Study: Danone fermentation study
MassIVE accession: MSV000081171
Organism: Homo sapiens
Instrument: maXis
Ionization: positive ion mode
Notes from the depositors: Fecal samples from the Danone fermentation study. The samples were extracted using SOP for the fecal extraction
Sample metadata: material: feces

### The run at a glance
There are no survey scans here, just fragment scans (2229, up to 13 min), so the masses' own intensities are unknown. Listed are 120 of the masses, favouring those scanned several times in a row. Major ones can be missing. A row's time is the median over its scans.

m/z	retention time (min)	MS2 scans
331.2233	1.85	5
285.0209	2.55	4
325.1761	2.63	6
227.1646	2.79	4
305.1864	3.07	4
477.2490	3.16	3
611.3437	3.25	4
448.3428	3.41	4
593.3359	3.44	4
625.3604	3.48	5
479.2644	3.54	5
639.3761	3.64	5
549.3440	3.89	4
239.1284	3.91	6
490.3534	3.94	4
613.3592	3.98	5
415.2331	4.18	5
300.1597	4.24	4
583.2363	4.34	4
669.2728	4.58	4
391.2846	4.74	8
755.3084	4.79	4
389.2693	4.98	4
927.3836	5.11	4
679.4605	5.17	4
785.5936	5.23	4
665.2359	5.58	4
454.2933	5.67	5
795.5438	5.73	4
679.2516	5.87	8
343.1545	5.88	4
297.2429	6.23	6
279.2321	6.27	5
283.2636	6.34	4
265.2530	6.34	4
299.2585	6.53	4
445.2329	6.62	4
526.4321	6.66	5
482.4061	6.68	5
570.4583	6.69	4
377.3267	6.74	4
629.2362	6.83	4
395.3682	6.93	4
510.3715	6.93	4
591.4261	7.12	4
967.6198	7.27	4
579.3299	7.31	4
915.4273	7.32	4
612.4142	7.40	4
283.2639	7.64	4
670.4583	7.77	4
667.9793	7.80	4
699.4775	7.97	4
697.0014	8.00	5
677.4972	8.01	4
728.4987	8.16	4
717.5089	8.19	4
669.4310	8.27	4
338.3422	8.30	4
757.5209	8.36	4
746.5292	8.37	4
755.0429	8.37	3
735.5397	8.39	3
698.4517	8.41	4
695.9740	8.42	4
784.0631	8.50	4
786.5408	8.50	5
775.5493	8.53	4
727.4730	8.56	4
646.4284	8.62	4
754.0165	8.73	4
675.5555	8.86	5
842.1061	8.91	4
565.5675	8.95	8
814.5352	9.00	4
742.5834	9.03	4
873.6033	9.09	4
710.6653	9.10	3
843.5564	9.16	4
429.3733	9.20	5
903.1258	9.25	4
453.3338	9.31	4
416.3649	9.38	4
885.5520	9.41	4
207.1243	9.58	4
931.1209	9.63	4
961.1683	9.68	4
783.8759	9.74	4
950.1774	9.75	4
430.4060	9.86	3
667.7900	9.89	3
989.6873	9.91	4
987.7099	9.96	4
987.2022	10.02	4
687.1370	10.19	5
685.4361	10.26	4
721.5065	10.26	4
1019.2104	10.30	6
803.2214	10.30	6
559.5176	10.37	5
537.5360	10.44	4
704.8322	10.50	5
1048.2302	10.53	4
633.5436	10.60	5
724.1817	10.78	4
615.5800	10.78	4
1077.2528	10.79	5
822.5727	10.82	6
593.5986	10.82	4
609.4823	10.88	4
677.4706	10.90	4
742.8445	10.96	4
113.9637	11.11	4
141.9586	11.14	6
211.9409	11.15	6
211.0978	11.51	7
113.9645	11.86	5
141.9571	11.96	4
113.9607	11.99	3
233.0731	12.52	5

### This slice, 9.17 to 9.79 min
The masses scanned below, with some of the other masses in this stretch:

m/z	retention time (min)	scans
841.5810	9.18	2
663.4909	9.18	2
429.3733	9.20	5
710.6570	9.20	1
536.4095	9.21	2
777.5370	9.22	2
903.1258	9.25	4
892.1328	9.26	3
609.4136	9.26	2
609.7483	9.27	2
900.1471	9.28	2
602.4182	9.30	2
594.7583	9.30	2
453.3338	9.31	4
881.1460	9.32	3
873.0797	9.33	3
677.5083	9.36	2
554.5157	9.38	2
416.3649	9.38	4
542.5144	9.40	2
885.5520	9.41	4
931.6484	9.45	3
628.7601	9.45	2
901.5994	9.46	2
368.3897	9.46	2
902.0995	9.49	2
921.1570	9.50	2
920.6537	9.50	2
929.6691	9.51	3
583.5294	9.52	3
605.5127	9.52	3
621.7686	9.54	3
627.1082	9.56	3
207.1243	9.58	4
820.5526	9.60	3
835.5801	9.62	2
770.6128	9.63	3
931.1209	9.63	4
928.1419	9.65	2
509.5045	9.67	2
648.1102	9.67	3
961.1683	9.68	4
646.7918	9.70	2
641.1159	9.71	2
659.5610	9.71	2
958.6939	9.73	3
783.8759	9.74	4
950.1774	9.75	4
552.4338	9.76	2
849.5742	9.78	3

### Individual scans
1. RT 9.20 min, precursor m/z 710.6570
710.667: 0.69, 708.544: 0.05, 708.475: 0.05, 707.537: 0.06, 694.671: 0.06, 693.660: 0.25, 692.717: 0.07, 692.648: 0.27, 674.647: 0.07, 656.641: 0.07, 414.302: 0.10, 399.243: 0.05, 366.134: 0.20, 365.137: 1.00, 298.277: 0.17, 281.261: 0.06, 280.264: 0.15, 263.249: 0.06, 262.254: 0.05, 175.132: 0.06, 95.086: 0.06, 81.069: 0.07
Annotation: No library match. No confident formula. Losses from the precursor: H2O to 692.648. Fragments with one fitting formula: 95.086 C7H11+.

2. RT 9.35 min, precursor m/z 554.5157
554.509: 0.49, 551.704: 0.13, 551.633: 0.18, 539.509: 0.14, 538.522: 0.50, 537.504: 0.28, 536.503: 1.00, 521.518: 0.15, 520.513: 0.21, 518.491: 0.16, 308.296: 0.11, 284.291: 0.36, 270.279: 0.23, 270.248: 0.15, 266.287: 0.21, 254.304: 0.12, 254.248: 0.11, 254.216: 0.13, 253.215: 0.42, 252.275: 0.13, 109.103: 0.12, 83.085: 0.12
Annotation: Composition C34H68NO4+; not identified further. A better scan would help confirm this.

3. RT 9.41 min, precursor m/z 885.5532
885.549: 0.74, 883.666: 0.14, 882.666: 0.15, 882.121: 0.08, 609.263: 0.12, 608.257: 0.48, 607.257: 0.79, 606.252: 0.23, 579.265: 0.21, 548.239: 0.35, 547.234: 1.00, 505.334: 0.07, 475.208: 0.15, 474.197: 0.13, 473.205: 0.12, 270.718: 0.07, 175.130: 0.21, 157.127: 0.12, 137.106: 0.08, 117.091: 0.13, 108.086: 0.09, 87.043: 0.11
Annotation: C55H73N4O6+; most likely C55H72N4O6 as [M+H]+. No structure assigned. Estimated probability 0.82.

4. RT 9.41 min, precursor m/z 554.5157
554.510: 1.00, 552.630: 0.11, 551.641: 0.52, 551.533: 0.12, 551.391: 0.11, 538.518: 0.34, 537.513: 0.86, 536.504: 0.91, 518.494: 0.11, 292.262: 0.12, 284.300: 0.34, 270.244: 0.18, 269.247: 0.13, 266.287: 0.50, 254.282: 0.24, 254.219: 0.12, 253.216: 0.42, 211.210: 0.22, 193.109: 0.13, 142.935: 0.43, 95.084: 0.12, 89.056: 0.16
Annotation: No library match. No confident formula. Losses from the precursor: H2O to 536.504, 2 H2O to 518.494.

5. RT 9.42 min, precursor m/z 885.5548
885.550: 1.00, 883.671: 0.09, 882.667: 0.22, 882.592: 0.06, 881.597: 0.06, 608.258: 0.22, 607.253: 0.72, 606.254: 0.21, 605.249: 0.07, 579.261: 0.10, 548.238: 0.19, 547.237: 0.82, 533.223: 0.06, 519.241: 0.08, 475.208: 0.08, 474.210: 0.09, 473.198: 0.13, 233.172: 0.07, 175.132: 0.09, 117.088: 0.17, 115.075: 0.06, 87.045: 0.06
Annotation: C55H73N4O6+; most likely C55H72N4O6 as [M+H]+. No structure assigned. Estimated probability 0.72.
Possible structures for C55H72N4O6 [M+H]+ (probability): Pheophytin-b, C=Cc1c(C)c2cc3nc(c4c5[nH]c(cc6nc(cc1[nH]2)C(C=O)=C6CC)c(C)c5C(=O)C4C(=O)OC)C(CCC(=O)OCC=C(C)CCCC(C)CCCC(C)CCCC(C)C)C3C (0.22); C=CC1=C(C)c2cc3[nH]c(c4c5nc(cc6[nH]c(cc1n2)c(C=O)c6CC)C(C)=C5C(=O)C4C(=O)OC)C(CCC(=O)OCC=C(C)CCCC(C)CCCC(C)CCCC(C)C)C3C (0.11); C=CC1=C(C)C2=NC1=CC1=NC(=C(CC)C1=CO)C=c1[nH]c3c(c1C)C(=O)C(C(=O)OC)C=3C1=NC(=C2)C(C)C1CCC(=O)OCC=C(C)CCCC(C)CCCC(C)CCCC(C)C (0.04); CCC1=C(C)c2cc3[nH]c(cc4nc(c5c6[nH]c(cc1n2)c(C)c6C(O)=C5C(=O)OC)C(CCC(=O)OCC=C(C)CCCC(C)CCCC(C)CCCC(C)C)=C4C)c(C)c3C(C)=O (0.04); CCC1=C(C)c2cc3[nH]c(cc4nc(c5c6[nH]c(cc1n2)c(C)c6C(=O)C=5C(=O)OC)C(CCC(=O)OCC=C(C)CCCC(C)CCCC(C)CCCC(C)C)=C4C)c(C)c3=C(C)O (0.03); not listed (0.56)

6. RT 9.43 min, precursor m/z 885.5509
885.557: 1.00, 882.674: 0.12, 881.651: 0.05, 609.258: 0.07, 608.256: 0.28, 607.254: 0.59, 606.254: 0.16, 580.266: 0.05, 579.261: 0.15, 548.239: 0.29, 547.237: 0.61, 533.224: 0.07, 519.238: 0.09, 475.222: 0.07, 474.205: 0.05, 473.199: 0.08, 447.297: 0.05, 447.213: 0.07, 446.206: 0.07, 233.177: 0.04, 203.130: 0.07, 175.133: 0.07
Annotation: C55H73N4O6+; most likely C55H72N4O6 as [M+H]+. No structure assigned. Estimated probability 0.84. Class: Tetrapyrroles and derivatives.

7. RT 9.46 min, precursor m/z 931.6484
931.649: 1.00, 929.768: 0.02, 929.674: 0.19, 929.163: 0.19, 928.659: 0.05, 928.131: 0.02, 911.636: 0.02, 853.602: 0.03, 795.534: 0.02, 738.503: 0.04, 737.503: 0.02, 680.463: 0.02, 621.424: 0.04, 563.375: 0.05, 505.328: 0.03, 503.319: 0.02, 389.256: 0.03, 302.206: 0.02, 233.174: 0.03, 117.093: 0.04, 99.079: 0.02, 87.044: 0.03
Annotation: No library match. No confident formula. Losses from the precursor: C6H6 to 853.602. Fragments with one fitting formula: 87.044 C4H7O2+.

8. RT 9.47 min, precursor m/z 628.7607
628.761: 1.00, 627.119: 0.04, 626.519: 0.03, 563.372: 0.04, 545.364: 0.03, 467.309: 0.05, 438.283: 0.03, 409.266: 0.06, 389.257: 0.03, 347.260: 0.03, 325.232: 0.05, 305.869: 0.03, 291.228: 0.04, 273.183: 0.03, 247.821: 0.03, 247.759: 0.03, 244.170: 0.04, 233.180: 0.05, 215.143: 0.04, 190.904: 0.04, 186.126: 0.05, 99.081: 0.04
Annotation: Likely inorganic or metal-containing ion. A better scan would help confirm this. Estimated probability 0.72.

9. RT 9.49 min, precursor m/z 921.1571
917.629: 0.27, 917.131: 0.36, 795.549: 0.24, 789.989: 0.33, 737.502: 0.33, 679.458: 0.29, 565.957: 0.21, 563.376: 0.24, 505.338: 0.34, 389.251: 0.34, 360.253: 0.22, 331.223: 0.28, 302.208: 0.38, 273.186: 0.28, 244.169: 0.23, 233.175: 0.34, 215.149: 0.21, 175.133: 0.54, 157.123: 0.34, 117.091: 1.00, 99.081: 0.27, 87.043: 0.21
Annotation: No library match. No confident formula. Fragments with one fitting formula: 157.123 C9H17O2+, 99.081 C6H11O+.

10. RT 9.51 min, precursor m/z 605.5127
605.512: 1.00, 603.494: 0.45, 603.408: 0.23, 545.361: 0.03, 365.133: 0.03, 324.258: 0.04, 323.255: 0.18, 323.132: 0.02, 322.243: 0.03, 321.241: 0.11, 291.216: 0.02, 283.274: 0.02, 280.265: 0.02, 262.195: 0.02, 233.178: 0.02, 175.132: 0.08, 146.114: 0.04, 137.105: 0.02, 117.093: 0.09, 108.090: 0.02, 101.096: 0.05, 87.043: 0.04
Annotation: Tentative composition C36H70NaO5+.

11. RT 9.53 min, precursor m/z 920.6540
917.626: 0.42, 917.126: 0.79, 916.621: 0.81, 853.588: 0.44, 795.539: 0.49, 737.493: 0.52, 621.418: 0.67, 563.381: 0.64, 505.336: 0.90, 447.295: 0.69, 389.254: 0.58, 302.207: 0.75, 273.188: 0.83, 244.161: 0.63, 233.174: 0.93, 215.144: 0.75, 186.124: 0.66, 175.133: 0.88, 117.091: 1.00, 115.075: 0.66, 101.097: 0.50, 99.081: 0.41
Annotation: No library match. No confident formula. Fragments with one fitting formula: 117.091 C6H13O2+, 99.081 C6H11O+.

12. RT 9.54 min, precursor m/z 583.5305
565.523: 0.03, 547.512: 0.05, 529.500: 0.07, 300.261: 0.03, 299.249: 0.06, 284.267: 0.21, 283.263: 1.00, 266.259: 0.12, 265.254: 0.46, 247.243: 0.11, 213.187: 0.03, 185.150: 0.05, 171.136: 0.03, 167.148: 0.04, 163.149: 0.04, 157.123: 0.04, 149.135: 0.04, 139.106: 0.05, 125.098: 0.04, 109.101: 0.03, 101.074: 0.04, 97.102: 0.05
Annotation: C36H71O5+; most likely C36H70O5 as [M+H]+. No structure assigned. A better scan would help confirm this. Estimated probability 0.78.
Possible structures for C36H70O5 [M+H]+ (probability): 12-(12-hydroxyoctadecanoyloxy)octadecanoic acid, CCCCCCC(O)CCCCCCCCCCC(=O)OC(CCCCCC)CCCCCCCCCCC(=O)O (0.12); 12-(7-hydroxyoctadecanoyloxy)octadecanoic acid, CCCCCCCCCCCC(O)CCCCCC(=O)OC(CCCCCC)CCCCCCCCCCC(=O)O (0.07); not listed (0.81)

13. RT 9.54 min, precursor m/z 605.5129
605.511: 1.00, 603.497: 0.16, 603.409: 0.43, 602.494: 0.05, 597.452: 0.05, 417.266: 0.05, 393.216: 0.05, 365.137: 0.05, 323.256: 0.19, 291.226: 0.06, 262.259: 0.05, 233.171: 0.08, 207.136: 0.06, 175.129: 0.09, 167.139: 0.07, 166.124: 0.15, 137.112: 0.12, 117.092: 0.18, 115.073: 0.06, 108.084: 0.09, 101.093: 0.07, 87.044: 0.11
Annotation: Appears at about the same time as scan 12, and the two masses fit one molecule, C36H70O5, as [M+H]+ there and [M+Na]+ here. The ion is then C36H70NaO5+.

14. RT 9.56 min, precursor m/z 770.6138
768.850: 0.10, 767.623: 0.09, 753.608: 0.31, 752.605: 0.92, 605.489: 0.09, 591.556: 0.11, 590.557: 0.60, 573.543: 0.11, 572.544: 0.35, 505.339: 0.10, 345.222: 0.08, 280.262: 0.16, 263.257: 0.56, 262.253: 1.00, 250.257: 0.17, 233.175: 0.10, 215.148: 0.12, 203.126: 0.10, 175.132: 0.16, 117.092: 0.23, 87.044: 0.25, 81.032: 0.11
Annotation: Composition C44H84NO9+; not identified further. A better scan would help confirm this.

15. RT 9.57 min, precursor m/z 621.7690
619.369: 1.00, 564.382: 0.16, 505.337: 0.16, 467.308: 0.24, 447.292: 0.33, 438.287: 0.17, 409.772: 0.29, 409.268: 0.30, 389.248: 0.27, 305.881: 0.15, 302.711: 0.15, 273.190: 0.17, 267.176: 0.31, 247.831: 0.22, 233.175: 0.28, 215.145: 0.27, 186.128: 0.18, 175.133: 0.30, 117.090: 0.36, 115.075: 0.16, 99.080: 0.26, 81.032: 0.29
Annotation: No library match. No confident formula. Fragments with one fitting formula: 115.075 C6H11O2+, 99.080 C6H11O+.

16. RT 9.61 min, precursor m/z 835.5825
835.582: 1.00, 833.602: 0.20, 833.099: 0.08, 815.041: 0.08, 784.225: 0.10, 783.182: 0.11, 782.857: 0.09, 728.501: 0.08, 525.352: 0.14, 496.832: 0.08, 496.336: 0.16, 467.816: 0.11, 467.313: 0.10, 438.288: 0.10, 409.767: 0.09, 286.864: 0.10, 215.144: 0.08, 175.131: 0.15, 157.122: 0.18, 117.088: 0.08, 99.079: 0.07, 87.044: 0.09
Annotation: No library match. No confident formula. Fragments with one fitting formula: 157.122 C9H17O2+, 87.044 C4H7O2+.

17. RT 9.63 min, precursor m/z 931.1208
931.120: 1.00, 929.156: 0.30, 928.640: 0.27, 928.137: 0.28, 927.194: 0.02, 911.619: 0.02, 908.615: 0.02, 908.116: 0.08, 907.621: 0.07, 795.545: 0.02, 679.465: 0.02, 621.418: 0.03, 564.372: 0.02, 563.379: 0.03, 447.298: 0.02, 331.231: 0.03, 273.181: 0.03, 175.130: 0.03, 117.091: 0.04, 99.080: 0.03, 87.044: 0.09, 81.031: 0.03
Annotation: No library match. No confident formula. Fragments with one fitting formula: 117.091 C6H13O2+, 87.044 C4H7O2+.

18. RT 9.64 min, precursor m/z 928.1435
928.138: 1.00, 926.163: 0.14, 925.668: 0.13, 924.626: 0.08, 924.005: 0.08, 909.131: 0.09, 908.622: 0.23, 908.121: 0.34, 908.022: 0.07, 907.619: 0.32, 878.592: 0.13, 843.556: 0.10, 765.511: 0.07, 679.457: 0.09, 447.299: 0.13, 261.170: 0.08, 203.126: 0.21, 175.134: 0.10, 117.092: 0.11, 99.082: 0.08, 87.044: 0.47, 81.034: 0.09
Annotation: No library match. No confident formula. Fragments with one fitting formula: 117.092 C6H13O2+, 87.044 C4H7O2+, 81.034 C5H5O+.

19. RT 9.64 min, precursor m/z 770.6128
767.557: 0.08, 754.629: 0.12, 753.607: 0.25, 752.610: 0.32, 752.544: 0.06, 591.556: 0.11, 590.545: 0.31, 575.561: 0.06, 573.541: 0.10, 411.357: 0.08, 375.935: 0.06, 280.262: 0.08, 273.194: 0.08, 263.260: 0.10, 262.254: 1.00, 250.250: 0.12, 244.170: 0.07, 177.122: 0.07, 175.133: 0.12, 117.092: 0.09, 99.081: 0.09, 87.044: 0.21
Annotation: Assigned ions: 573.541 C42H69+, 262.254 C18H32N+, 175.133 C9H19O3+, 117.092 C6H13O2+, 99.081 C6H11O+, 87.044 C4H7O2+. C44H84NO9+; most likely C44H83NO9 as [M+H]+. No structure assigned. Estimated probability 0.90.

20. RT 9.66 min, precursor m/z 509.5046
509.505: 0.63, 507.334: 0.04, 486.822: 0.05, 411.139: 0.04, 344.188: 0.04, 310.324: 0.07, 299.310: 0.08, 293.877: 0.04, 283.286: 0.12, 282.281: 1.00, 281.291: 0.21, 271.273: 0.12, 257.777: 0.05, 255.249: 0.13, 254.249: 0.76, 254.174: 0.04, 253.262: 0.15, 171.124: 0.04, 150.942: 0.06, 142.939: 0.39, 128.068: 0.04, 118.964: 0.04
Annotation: Composition C32H65N2O2+; not identified further. A better scan would help confirm this.

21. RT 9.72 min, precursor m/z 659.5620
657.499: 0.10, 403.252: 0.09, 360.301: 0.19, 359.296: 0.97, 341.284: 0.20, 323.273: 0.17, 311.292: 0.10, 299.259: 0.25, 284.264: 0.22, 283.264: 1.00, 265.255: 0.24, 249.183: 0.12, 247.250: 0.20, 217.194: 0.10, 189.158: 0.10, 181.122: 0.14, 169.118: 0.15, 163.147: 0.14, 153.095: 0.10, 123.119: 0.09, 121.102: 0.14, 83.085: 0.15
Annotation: Assigned ions: 359.296 C24H39O2+, 341.284 C24H37O+, 299.259 C18H35O3+, 283.264 C18H35O2+. Tentative composition C42H75O5+. Estimated probability 0.85.

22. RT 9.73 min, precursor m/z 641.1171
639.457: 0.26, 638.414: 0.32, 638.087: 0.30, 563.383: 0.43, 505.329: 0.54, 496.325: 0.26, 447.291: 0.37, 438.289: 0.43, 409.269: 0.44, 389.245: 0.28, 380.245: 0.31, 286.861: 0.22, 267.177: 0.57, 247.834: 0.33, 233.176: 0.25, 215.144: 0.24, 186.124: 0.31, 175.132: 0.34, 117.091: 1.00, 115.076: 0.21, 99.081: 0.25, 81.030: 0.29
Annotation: Tentative composition C30H25O16+. A better scan would help confirm this. Some main peaks are unassigned, so the spectrum may be mixed.

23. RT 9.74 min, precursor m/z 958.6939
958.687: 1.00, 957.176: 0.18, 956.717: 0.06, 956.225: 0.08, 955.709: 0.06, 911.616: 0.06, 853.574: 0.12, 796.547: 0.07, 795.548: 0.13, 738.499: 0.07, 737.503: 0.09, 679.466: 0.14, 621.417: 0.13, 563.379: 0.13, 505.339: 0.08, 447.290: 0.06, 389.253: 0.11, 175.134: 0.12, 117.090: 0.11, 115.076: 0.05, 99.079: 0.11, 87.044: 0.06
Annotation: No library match. No confident formula. Fragments with one fitting formula: 115.076 C6H11O2+, 87.044 C4H7O2+.

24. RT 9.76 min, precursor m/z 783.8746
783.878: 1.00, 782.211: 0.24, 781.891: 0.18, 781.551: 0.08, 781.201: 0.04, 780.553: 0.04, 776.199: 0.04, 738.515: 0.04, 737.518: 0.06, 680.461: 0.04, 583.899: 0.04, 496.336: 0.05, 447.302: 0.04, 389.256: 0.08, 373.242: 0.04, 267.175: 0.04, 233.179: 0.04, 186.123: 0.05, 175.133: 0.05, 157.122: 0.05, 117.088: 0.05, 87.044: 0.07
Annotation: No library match. No confident formula. Fragments with one fitting formula: 157.122 C9H17O2+, 87.044 C4H7O2+.

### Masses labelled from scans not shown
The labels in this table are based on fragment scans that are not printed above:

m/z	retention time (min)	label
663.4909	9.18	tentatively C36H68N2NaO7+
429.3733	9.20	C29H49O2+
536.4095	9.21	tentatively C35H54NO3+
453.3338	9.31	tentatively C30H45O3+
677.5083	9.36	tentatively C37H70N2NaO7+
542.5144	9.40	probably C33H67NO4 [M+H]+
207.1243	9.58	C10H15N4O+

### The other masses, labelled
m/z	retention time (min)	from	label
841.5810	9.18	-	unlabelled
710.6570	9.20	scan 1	unlabelled
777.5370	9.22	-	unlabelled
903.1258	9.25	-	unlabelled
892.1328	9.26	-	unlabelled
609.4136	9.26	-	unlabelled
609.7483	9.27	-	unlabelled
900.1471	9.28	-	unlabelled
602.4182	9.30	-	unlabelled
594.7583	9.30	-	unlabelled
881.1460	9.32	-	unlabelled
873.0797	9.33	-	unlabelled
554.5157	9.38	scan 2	probably C34H68NO4+
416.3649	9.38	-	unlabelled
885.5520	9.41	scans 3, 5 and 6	probably C55H72N4O6 [M+H]+
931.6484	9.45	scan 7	unlabelled
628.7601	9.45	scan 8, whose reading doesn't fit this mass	unlabelled
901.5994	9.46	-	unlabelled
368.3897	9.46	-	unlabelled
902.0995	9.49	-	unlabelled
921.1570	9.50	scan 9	unlabelled
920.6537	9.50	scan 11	unlabelled
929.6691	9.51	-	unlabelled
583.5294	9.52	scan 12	probably C36H70O5 [M+H]+
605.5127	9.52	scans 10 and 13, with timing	probably [M+Na]+ of the molecule that gives 583.5294 (C36H70O5)
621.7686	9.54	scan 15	unlabelled
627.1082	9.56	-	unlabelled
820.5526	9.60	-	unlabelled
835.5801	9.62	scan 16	unlabelled
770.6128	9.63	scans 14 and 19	probably C44H83NO9 [M+H]+
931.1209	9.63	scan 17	unlabelled
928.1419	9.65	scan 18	unlabelled
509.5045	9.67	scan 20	probably C32H65N2O2+
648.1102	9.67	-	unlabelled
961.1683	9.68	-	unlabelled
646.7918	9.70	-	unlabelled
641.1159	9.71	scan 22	tentatively C30H25O16+ (the spectrum may be mixed)
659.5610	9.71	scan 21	tentatively C42H75O5+
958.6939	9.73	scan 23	unlabelled
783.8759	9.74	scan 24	unlabelled
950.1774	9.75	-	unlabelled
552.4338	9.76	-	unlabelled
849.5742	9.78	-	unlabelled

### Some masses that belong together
- At 9.52 min, 2 masses probably come from one molecule, C36H70O5: 583.5294 [M+H]+ and 605.5127 [M+Na]+.